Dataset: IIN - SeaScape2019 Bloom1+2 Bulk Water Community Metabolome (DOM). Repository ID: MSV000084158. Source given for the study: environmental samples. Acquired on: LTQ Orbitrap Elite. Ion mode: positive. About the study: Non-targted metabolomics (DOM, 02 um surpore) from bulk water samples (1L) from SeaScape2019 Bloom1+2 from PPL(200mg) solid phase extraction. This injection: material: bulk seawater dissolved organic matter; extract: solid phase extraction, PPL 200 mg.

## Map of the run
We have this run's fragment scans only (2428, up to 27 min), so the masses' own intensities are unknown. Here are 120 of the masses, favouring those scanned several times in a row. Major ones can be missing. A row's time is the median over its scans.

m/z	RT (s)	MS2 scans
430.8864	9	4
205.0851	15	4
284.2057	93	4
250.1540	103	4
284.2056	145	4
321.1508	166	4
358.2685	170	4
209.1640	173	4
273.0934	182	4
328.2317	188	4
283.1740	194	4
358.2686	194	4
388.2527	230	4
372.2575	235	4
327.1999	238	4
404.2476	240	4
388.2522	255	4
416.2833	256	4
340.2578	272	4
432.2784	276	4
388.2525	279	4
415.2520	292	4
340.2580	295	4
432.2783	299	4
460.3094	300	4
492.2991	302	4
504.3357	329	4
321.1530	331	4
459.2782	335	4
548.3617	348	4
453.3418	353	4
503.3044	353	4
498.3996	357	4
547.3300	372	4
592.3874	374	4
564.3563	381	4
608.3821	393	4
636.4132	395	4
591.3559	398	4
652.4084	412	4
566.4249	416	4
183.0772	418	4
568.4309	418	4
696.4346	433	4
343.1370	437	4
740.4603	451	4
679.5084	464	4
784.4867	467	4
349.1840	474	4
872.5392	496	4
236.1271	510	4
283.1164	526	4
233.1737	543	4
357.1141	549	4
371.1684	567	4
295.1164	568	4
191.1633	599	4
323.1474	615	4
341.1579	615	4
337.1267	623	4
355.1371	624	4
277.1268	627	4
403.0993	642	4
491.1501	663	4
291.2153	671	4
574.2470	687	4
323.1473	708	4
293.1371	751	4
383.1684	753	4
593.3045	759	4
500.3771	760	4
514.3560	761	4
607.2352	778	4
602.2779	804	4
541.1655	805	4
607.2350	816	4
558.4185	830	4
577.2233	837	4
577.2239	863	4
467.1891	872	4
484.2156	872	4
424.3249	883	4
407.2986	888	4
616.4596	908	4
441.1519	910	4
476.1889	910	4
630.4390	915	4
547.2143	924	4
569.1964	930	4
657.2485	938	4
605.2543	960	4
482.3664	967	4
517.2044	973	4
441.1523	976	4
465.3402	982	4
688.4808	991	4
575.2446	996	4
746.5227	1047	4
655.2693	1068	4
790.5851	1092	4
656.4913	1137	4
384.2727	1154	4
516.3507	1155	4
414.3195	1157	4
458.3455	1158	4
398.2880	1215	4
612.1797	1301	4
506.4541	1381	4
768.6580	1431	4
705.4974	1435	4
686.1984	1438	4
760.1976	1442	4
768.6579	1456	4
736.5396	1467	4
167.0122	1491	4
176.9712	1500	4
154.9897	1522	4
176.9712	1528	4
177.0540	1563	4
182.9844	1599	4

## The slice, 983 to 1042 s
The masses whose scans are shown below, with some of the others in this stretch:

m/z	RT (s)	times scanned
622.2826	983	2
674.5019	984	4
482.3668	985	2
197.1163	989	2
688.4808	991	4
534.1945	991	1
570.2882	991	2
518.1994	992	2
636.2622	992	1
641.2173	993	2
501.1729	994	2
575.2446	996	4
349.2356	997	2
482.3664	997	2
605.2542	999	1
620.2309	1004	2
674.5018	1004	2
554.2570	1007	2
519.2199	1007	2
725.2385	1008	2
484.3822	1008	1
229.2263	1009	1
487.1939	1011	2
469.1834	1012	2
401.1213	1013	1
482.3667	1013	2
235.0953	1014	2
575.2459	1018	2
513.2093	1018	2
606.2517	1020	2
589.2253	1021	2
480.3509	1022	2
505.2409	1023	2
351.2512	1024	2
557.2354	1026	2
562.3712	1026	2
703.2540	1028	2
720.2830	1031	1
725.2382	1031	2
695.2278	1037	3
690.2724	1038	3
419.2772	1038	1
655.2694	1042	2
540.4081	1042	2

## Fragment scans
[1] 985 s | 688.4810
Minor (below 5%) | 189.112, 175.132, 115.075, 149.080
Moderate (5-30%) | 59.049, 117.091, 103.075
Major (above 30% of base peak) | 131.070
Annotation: Likely formula C33H66O13 ([M+NH4]+, ion C33H70NO13+). Estimated probability 0.95. Class: Organooxygen compounds.
Annotated peaks:
  m/z 59.049 C3H7O+
  m/z 103.075 C5H11O2+
  m/z 117.091 C6H13O2+
  m/z 131.070 C6H11O3+
Chance of each structure for C33H66O13 [M+NH4]+:
  CC(O)COC(C)COC(C)COC(C)COC(C)COC(C)COC(C)COC(C)COC(C)COC(C)COC(C)C(=O)O (in silico), p=0.10
  CC(O)COC(C)COC(C)COC(C)COC(C)COC(C)COC(C)COC(C)COC(C)COC(C)COCCC(=O)O, p=0.08
  not listed, p=0.82

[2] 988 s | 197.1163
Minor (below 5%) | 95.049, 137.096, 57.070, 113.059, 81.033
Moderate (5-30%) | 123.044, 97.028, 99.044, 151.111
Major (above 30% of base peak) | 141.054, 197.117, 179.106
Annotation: Likely formula C11H16O3 ([M+H]+, ion C11H17O3+). Estimated probability 0.85.
Annotated peaks:
  m/z 97.028 C5H5O2+ (C6H12O lost)
  m/z 99.044 C5H7O2+ (C6H10O lost)
  m/z 123.044 C7H7O2+ (C4H10O lost)
  m/z 141.054 C7H9O3+ (C4H8 lost)
  m/z 151.111 C10H15O+ (CH2O2 lost)
  m/z 179.106 C11H15O2+ (H2O lost)
  m/z 197.117 precursor
Chance of each structure for C11H16O3 [M+H]+:
  5,5-dimethyl-2-(2-oxopropyl)cyclohexane-1,3-dione, CC(=O)CC1C(=O)CC(C)(C)CC1=O, p=0.07
  2-tert-butyl-4,8-dioxatricyclo[4.2.1.03,7]nonan-5-one, CC(C)(C)C1C2CC3C(=O)OC1C3O2, p=0.03
  not listed, p=0.90

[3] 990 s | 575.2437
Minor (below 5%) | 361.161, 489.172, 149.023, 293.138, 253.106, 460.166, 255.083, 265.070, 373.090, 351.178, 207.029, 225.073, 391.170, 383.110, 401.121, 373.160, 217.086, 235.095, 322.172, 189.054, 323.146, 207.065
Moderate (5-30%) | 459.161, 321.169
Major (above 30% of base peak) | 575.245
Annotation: Likely formula C28H40O11 ([M+Na]+, ion C28H40NaO11+). Estimated probability 0.93.
Annotated peaks:
  m/z 149.023 C8H5O3+
  m/z 207.029 C10H7O5+
  m/z 225.073 C9H14NaO5+
  m/z 253.106 C13H17O5+
  m/z 255.083 C10H16NaO6+
  m/z 265.070 C13H13O6+
  m/z 293.138 C16H21O5+
  m/z 321.169 C18H25O5+
  m/z 351.178 C19H27O6+
  m/z 361.161 C18H26NaO6+
  m/z 459.161 C22H28NaO9+ (C6H12O2 lost)
  m/z 575.245 precursor

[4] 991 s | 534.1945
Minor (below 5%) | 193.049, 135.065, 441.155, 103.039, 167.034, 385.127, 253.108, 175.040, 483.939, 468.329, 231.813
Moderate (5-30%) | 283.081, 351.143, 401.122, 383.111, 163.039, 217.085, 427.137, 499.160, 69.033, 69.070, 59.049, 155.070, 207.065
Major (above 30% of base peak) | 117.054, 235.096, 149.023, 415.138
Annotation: Likely formula C26H28O11 ([M+NH4]+, ion C26H32NO11+). Estimated probability 0.96.
Annotated peaks:
  m/z 59.049 C3H7O+
  m/z 69.033 C4H5O+
  m/z 69.070 C5H9+
  m/z 117.054 C5H9O3+
  m/z 135.065 C5H11O4+
  m/z 149.023 C8H5O3+
  m/z 155.070 C8H11O3+
  m/z 163.039 C9H7O3+
  m/z 193.049 C10H9O4+
  m/z 207.065 C11H11O4+
  m/z 217.085 C13H13O3+
  m/z 235.096 C13H15O4+
  m/z 283.081 C13H15O7+
  m/z 351.143 C18H23O7+ (C8H9NO4 lost)
  m/z 383.111 C21H19O7+ (C5H13NO4 lost)
  m/z 401.122 C21H21O8+ (C5H11NO3 lost)
  m/z 415.138 C22H23O8+ (C4H9NO3 lost)
  m/z 427.137 C23H23O8+ (C3H9NO3 lost)

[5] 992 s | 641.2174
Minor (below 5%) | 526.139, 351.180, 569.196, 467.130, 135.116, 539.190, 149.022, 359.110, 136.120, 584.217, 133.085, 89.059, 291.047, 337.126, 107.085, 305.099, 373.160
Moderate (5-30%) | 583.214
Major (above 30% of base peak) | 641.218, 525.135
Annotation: Likely formula C31H38O13 ([M+Na]+, ion C31H38NaO13+). Estimated probability 0.95.
Annotated peaks:
  m/z 351.180 C19H27O6+
  m/z 467.130 C23H24NaO9+ (C8H14O4 lost)
  m/z 525.135 C25H26NaO11+ (C6H12O2 lost)
  m/z 569.196 C28H34NaO11+ (C3H4O2 lost)
  m/z 641.218 precursor

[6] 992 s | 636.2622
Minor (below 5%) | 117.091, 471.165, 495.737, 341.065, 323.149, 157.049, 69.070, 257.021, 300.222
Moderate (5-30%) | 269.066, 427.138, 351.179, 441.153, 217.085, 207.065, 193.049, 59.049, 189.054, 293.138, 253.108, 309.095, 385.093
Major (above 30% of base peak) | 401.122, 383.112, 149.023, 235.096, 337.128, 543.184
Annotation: Elutes with scan 5, and together they fit one molecule, C31H38O13, as [M+Na]+ there and [M+NH4]+ here. That would make the ion C31H42NO13+.
Annotated peaks:
  m/z 59.049 C3H7O+
  m/z 117.091 C6H13O2+
  m/z 149.023 C8H5O3+
  m/z 189.054 C11H9O3+
  m/z 193.049 C10H9O4+
  m/z 207.065 C11H11O4+
  m/z 217.085 C13H13O3+
  m/z 235.096 C13H15O4+
  m/z 269.066 C12H13O7+
  m/z 293.138 C16H21O5+
  m/z 309.095 C15H17O7+
  m/z 337.128 C17H21O7+
  m/z 351.179 C19H27O6+
  m/z 383.112 C21H19O7+
  m/z 401.122 C21H21O8+
  m/z 427.138 C23H23O8+
  m/z 441.153 C24H25O8+ (C7H17NO5 lost)
  m/z 543.184 C28H31O11+

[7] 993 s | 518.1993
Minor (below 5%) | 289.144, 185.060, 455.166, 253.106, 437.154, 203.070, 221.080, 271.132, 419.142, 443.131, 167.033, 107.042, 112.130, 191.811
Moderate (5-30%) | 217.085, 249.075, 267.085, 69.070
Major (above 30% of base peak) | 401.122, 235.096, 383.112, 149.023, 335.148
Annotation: Likely formula C26H28O10 ([M+NH4]+, ion C26H32NO10+). Estimated probability 0.96. Class: Benzene and substituted derivatives.
Annotated peaks:
  m/z 69.070 C5H9+
  m/z 149.023 C8H5O3+
  m/z 185.060 C12H9O2+
  m/z 217.085 C13H13O3+
  m/z 235.096 C13H15O4+
  m/z 249.075 C13H13O5+
  m/z 253.106 C13H17O5+
  m/z 267.085 C13H15O6+
  m/z 335.148 C18H23O6+ (C8H9NO4 lost)
  m/z 383.112 C21H19O7+ (C5H13NO3 lost)
  m/z 401.122 C21H21O8+ (C5H11NO2 lost)

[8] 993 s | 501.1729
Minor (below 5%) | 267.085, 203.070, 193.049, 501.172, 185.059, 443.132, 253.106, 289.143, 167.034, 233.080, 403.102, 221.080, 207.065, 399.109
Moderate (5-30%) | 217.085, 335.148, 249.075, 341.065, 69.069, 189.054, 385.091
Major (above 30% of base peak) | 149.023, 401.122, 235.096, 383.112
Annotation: Elutes with scan 7, and together they fit one molecule, C26H28O10, as [M+NH4]+ there and [M+H]+ here. The ion is then C26H29O10+.
Annotated peaks:
  m/z 69.069 C5H9+
  m/z 149.023 C8H5O3+
  m/z 189.054 C11H9O3+
  m/z 203.070 C12H11O3+
  m/z 217.085 C13H13O3+
  m/z 235.096 C13H15O4+
  m/z 249.075 C13H13O5+
  m/z 267.085 C13H15O6+
  m/z 335.148 C18H23O6+ (C8H6O4 lost)
  m/z 341.065 C18H13O7+ (C8H16O3 lost)
  m/z 383.112 C21H19O7+ (C5H10O3 lost)
  m/z 385.091 C20H17O8+ (C6H12O2 lost)
  m/z 401.122 C21H21O8+ (C5H8O2 lost)
  m/z 501.172 precursor

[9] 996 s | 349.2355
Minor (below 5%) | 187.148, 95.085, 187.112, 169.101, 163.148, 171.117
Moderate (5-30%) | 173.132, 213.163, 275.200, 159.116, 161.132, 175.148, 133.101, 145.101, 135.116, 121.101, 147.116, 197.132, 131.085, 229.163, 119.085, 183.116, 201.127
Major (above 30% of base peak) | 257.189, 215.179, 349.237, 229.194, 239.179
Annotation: Ion formula C21H33O4+; adduct and structure open. Estimated probability 1.00.
Annotated peaks:
  m/z 95.085 C7H11+
  m/z 119.085 C9H11+
  m/z 121.101 C9H13+
  m/z 131.085 C10H11+
  m/z 133.101 C10H13+
  m/z 135.116 C10H15+
  m/z 145.101 C11H13+
  m/z 147.116 C11H15+
  m/z 159.116 C12H15+ (C9H18O4 lost)
  m/z 161.132 C12H17+ (C9H16O4 lost)
  m/z 163.148 C12H19+ (C9H14O4 lost)
  m/z 169.101 C13H13+
  m/z 171.117 C13H15+ (C8H18O4 lost)
  m/z 173.132 C13H17+ (C8H16O4 lost)
  m/z 175.148 C13H19+ (C8H14O4 lost)
  m/z 183.116 C14H15+
  m/z 187.112 C13H15O+ (C8H18O3 lost)
  m/z 187.148 C14H19+ (C7H14O4 lost)
  m/z 201.127 C14H17O+ (C7H16O3 lost)
  m/z 213.163 C16H21+ (C5H12O4 lost)
  m/z 215.179 C16H23+ (C5H10O4 lost)
  m/z 229.194 C17H25+ (C4H8O4 lost)
  m/z 239.179 C18H23+
  m/z 257.189 C18H25O+ (C3H8O3 lost)
  m/z 275.200 C18H27O2+ (C3H6O2 lost)
  m/z 349.237 precursor

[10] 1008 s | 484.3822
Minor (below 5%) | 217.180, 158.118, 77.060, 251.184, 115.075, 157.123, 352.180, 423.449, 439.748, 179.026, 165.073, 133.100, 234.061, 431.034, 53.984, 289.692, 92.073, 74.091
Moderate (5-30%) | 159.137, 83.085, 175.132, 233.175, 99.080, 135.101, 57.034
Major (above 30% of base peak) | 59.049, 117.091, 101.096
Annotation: Likely formula C24H50O8 ([M+NH4]+, ion C24H54NO8+). Estimated probability 0.96. Class: Organooxygen compounds.
Annotated peaks:
  m/z 57.034 C3H5O+
  m/z 59.049 C3H7O+
  m/z 83.085 C6H11+
  m/z 99.080 C6H11O+
  m/z 101.096 C6H13O+
  m/z 117.091 C6H13O2+
  m/z 135.101 C6H15O3+
  m/z 159.137 C9H19O2+
  m/z 175.132 C9H19O3+
  m/z 233.175 C12H25O4+
Chance of each structure for C24H50O8 [M+NH4]+:
  CCCOC(C)COC(C)COC(C)COC(C)COC(C)COC(C)COC(C)CO, p=0.33
  CC(O)COC(C)COC(C)COC(C)COC(C)COC(C)COC(C)COC(C)C (in silico), p=0.13
  not listed, p=0.54

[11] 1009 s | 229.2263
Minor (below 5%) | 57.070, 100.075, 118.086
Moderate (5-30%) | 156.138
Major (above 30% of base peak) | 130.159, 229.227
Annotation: Likely formula C13H28N2O ([M+H]+, ion C13H29N2O+). Estimated probability 0.99.
Annotated peaks:
  m/z 130.159 C8H20N+ (C5H9NO lost)
  m/z 156.138 C9H18NO+ (C4H11N lost)
  m/z 229.227 precursor
Chance of each structure for C13H28N2O [M+H]+:
  1,1,3-tributylurea, CCCCNC(=O)N(CCCC)CCCC, p=0.28
  not listed, p=0.72

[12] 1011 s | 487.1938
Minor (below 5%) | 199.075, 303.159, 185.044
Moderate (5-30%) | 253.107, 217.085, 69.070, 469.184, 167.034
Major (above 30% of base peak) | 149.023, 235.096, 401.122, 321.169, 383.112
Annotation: Ion formula C26H31O9+; adduct and structure open. Estimated probability 0.94.
Annotated peaks:
  m/z 69.070 C5H9+
  m/z 149.023 C8H5O3+
  m/z 167.034 C8H7O4+
  m/z 199.075 C13H11O2+
  m/z 217.085 C13H13O3+
  m/z 235.096 C13H15O4+
  m/z 253.107 C13H17O5+
  m/z 321.169 C18H25O5+ (C8H6O4 lost)
  m/z 383.112 C21H19O7+ (C5H12O2 lost)
  m/z 401.122 C21H21O8+ (C5H10O lost)
  m/z 469.184 C26H29O8+ (H2O lost)

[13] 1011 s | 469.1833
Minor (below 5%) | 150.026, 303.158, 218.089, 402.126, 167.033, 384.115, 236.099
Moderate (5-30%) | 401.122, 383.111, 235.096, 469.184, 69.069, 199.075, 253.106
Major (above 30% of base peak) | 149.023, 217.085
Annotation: Tentative composition C26H29O8+. Estimated probability 0.58.
Annotated peaks:
  m/z 69.069 C5H9+
  m/z 149.023 C8H5O3+
  m/z 199.075 C13H11O2+
  m/z 217.085 C13H13O3+
  m/z 235.096 C13H15O4+
  m/z 253.106 C13H17O5+
  m/z 383.111 C21H19O7+ (C5H10O lost)
  m/z 401.122 C21H21O8+ (C5H8 lost)
  m/z 469.184 precursor

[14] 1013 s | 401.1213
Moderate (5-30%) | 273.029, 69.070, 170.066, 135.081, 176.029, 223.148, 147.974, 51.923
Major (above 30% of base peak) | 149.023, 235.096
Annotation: Likely formula C21H20O8 ([M+H]+, ion C21H21O8+). Estimated probability 0.92.
Annotated peaks:
  m/z 69.070 C5H9+
  m/z 135.081 C9H11O+
  m/z 149.023 C8H5O3+
  m/z 223.148 C17H19+ (C4H2O8 lost)
  m/z 235.096 C13H15O4+ (C8H6O4 lost)
Chance of each structure for C21H20O8 [M+H]+:
  CC(C)(COC(=O)c1ccc(C(=O)O)cc1)COC(=O)c1ccc(C(=O)O)cc1, p=0.11
  CC(C)(COC(=O)c1ccccc1C(=O)O)COC(=O)c1ccccc1C(=O)O, p=0.11
  CC(C)(COC(=O)c1cccc(C(=O)O)c1)COC(=O)c1cccc(C(=O)O)c1, p=0.09
  4-[5-(4-carboxybenzoyl)oxypentoxycarbonyl]benzoic acid, O=C(O)c1ccc(C(=O)OCCCCCOC(=O)c2ccc(C(=O)O)cc2)cc1, p=0.05
  not listed, p=0.64

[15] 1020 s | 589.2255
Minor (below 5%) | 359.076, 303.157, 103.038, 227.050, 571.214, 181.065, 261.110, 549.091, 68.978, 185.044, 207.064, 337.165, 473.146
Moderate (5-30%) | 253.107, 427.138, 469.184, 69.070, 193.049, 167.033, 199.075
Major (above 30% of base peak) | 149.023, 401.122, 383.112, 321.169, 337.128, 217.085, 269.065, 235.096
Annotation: Tentative composition C30H37O12+. Estimated probability 0.81.
Annotated peaks:
  m/z 69.070 C5H9+
  m/z 149.023 C8H5O3+
  m/z 167.033 C8H7O4+
  m/z 193.049 C10H9O4+
  m/z 199.075 C13H11O2+
  m/z 217.085 C13H13O3+
  m/z 235.096 C13H15O4+
  m/z 253.107 C13H17O5+
  m/z 269.065 C12H13O7+
  m/z 321.169 C18H25O5+
  m/z 337.128 C17H21O7+
  m/z 359.076 C18H15O8+
  m/z 383.112 C21H19O7+
  m/z 401.122 C21H21O8+ (C9H16O4 lost)
  m/z 427.138 C23H23O8+ (C7H14O4 lost)
  m/z 469.184 C26H29O8+ (C4H8O4 lost)

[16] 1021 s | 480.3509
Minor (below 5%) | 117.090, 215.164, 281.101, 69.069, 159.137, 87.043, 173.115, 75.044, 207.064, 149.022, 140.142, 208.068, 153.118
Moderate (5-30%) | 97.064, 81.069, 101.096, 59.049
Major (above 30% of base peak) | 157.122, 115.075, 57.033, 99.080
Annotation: Likely formula C24H46O8 ([M+NH4]+, ion C24H50NO8+). Estimated probability 0.97.
Annotated peaks:
  m/z 57.033 C3H5O+
  m/z 59.049 C3H7O+
  m/z 81.069 C6H9+
  m/z 97.064 C6H9O+
  m/z 99.080 C6H11O+
  m/z 101.096 C6H13O+
  m/z 115.075 C6H11O2+
  m/z 117.090 C6H13O2+
  m/z 157.122 C9H17O2+
  m/z 215.164 C12H23O3+

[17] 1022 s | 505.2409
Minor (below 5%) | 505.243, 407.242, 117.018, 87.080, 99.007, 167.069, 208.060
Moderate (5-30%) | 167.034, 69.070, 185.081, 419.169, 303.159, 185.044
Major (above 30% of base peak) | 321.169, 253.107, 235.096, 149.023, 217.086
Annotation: Tentative composition C27H37O9+. Estimated probability 0.64.
Annotated peaks:
  m/z 69.070 C5H9+
  m/z 149.023 C8H5O3+
  m/z 167.034 C8H7O4+
  m/z 185.044 C8H9O5+
  m/z 185.081 C9H13O4+
  m/z 217.086 C13H13O3+
  m/z 235.096 C13H15O4+
  m/z 253.107 C13H17O5+
  m/z 303.159 C18H23O4+
  m/z 321.169 C18H25O5+ (C9H12O4 lost)
  m/z 419.169 C22H27O8+ (C5H10O lost)
  m/z 505.243 precursor

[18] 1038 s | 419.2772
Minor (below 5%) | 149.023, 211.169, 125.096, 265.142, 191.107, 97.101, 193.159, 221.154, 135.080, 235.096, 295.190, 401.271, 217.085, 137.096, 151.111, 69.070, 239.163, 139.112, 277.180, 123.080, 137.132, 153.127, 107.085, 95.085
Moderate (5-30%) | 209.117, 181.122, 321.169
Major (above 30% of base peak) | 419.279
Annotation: Ion formula C25H39O5+; adduct and structure open. Estimated probability 1.00. Class: Prenol lipids.
Annotated peaks:
  m/z 97.101 C7H13+
  m/z 125.096 C8H13O+
  m/z 135.080 C9H11O+
  m/z 149.023 C8H5O3+
  m/z 181.122 C11H17O2+
  m/z 191.107 C12H15O2+
  m/z 193.159 C13H21O+
  m/z 209.117 C12H17O3+
  m/z 211.169 C13H23O2+
  m/z 221.154 C14H21O2+ (C11H18O3 lost)
  m/z 235.096 C13H15O4+ (C12H24O lost)
  m/z 265.142 C15H21O4+ (C10H18O lost)
  m/z 295.190 C17H27O4+ (C8H12O lost)
  m/z 321.169 C18H25O5+ (C7H14 lost)
  m/z 419.279 precursor

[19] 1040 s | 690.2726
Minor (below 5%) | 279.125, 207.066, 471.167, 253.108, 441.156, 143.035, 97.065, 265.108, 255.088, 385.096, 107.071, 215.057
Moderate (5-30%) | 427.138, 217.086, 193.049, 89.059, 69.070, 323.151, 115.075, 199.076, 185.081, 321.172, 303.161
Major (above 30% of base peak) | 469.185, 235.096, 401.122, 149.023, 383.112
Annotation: Likely formula C34H40O14 ([M+NH4]+, ion C34H44NO14+). This ion alone may not settle the call. Estimated probability 0.85.
Annotated peaks:
  m/z 69.070 C5H9+
  m/z 89.059 C4H9O2+
  m/z 115.075 C6H11O2+
  m/z 149.023 C8H5O3+
  m/z 185.081 C9H13O4+
  m/z 193.049 C10H9O4+
  m/z 199.076 C13H11O2+
  m/z 217.086 C13H13O3+
  m/z 235.096 C13H15O4+
  m/z 383.112 C21H19O7+
  m/z 401.122 C21H21O8+
  m/z 427.138 C23H23O8+
  m/z 469.185 C26H29O8+

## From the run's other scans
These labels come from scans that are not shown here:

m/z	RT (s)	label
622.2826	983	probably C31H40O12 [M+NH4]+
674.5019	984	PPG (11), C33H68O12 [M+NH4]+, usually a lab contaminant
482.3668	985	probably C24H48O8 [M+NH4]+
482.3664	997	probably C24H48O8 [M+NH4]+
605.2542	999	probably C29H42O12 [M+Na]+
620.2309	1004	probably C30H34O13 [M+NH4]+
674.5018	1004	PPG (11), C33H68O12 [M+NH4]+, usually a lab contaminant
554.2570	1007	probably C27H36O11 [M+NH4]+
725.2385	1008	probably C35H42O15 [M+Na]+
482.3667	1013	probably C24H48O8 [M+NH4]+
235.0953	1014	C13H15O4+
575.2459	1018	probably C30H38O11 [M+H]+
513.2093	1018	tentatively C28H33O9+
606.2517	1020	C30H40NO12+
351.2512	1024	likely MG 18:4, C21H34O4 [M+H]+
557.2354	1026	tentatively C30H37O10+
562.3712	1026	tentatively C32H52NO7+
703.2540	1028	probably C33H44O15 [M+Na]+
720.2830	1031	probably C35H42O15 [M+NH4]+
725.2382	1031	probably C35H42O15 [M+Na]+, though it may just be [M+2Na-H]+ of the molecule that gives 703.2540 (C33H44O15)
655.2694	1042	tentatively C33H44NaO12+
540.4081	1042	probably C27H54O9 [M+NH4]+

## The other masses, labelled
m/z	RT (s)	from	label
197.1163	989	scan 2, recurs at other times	probably C11H16O3 [M+H]+ (perhaps background, or a peak's tail)
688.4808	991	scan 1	probably C33H66O13 [M+NH4]+
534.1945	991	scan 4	probably C26H28O11 [M+NH4]+
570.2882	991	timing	probably [M+NH4]+ of the molecule that gives 575.2446 (C28H40O11)
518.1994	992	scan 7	probably C26H28O10 [M+NH4]+
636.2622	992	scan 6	probably C31H38O13 [M+NH4]+
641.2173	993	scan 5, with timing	probably [M+Na]+ of the molecule that gives 636.2622 (C31H38O13)
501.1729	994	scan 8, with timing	probably [M+H]+ of the molecule that gives 518.1994 (C26H28O10)
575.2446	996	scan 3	probably C28H40O11 [M+Na]+
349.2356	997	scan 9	C21H33O4+
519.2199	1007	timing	probably [M+H-H2O]+ of the molecule that gives 554.2570 (C27H36O11)
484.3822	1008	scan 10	probably C24H50O8 [M+NH4]+
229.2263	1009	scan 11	probably C13H28N2O [M+H]+
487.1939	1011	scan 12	C26H31O9+
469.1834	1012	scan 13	tentatively C26H29O8+
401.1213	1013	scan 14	probably C21H20O8 [M+H]+
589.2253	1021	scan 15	tentatively C30H37O12+
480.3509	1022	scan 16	probably C24H46O8 [M+NH4]+
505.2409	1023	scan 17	tentatively C27H37O9+
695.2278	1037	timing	probably [M+Na]+ of the molecule that gives 690.2724 (C34H40O14)
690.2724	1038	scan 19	probably C34H40O14 [M+NH4]+
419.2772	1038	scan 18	C25H39O5+

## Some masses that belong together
- At 992 s, 2 masses probably come from one molecule, C26H28O10: 518.1994 [M+NH4]+ and 501.1729 [M+H]+.
- At 992 s, 2 masses probably come from one molecule, C31H38O13: 636.2622 [M+NH4]+ and 641.2173 [M+Na]+.
- At 996 s, 2 masses probably come from one molecule, C28H40O11: 575.2446 [M+Na]+ and 570.2882 [M+NH4]+.
- At 1007 s, 2 masses probably come from one molecule, C27H36O11: 554.2570 [M+NH4]+ and 519.2199 [M+H-H2O]+.
- At 1038 s, 2 masses probably come from one molecule, C34H40O14: 690.2724 [M+NH4]+ and 695.2278 [M+Na]+.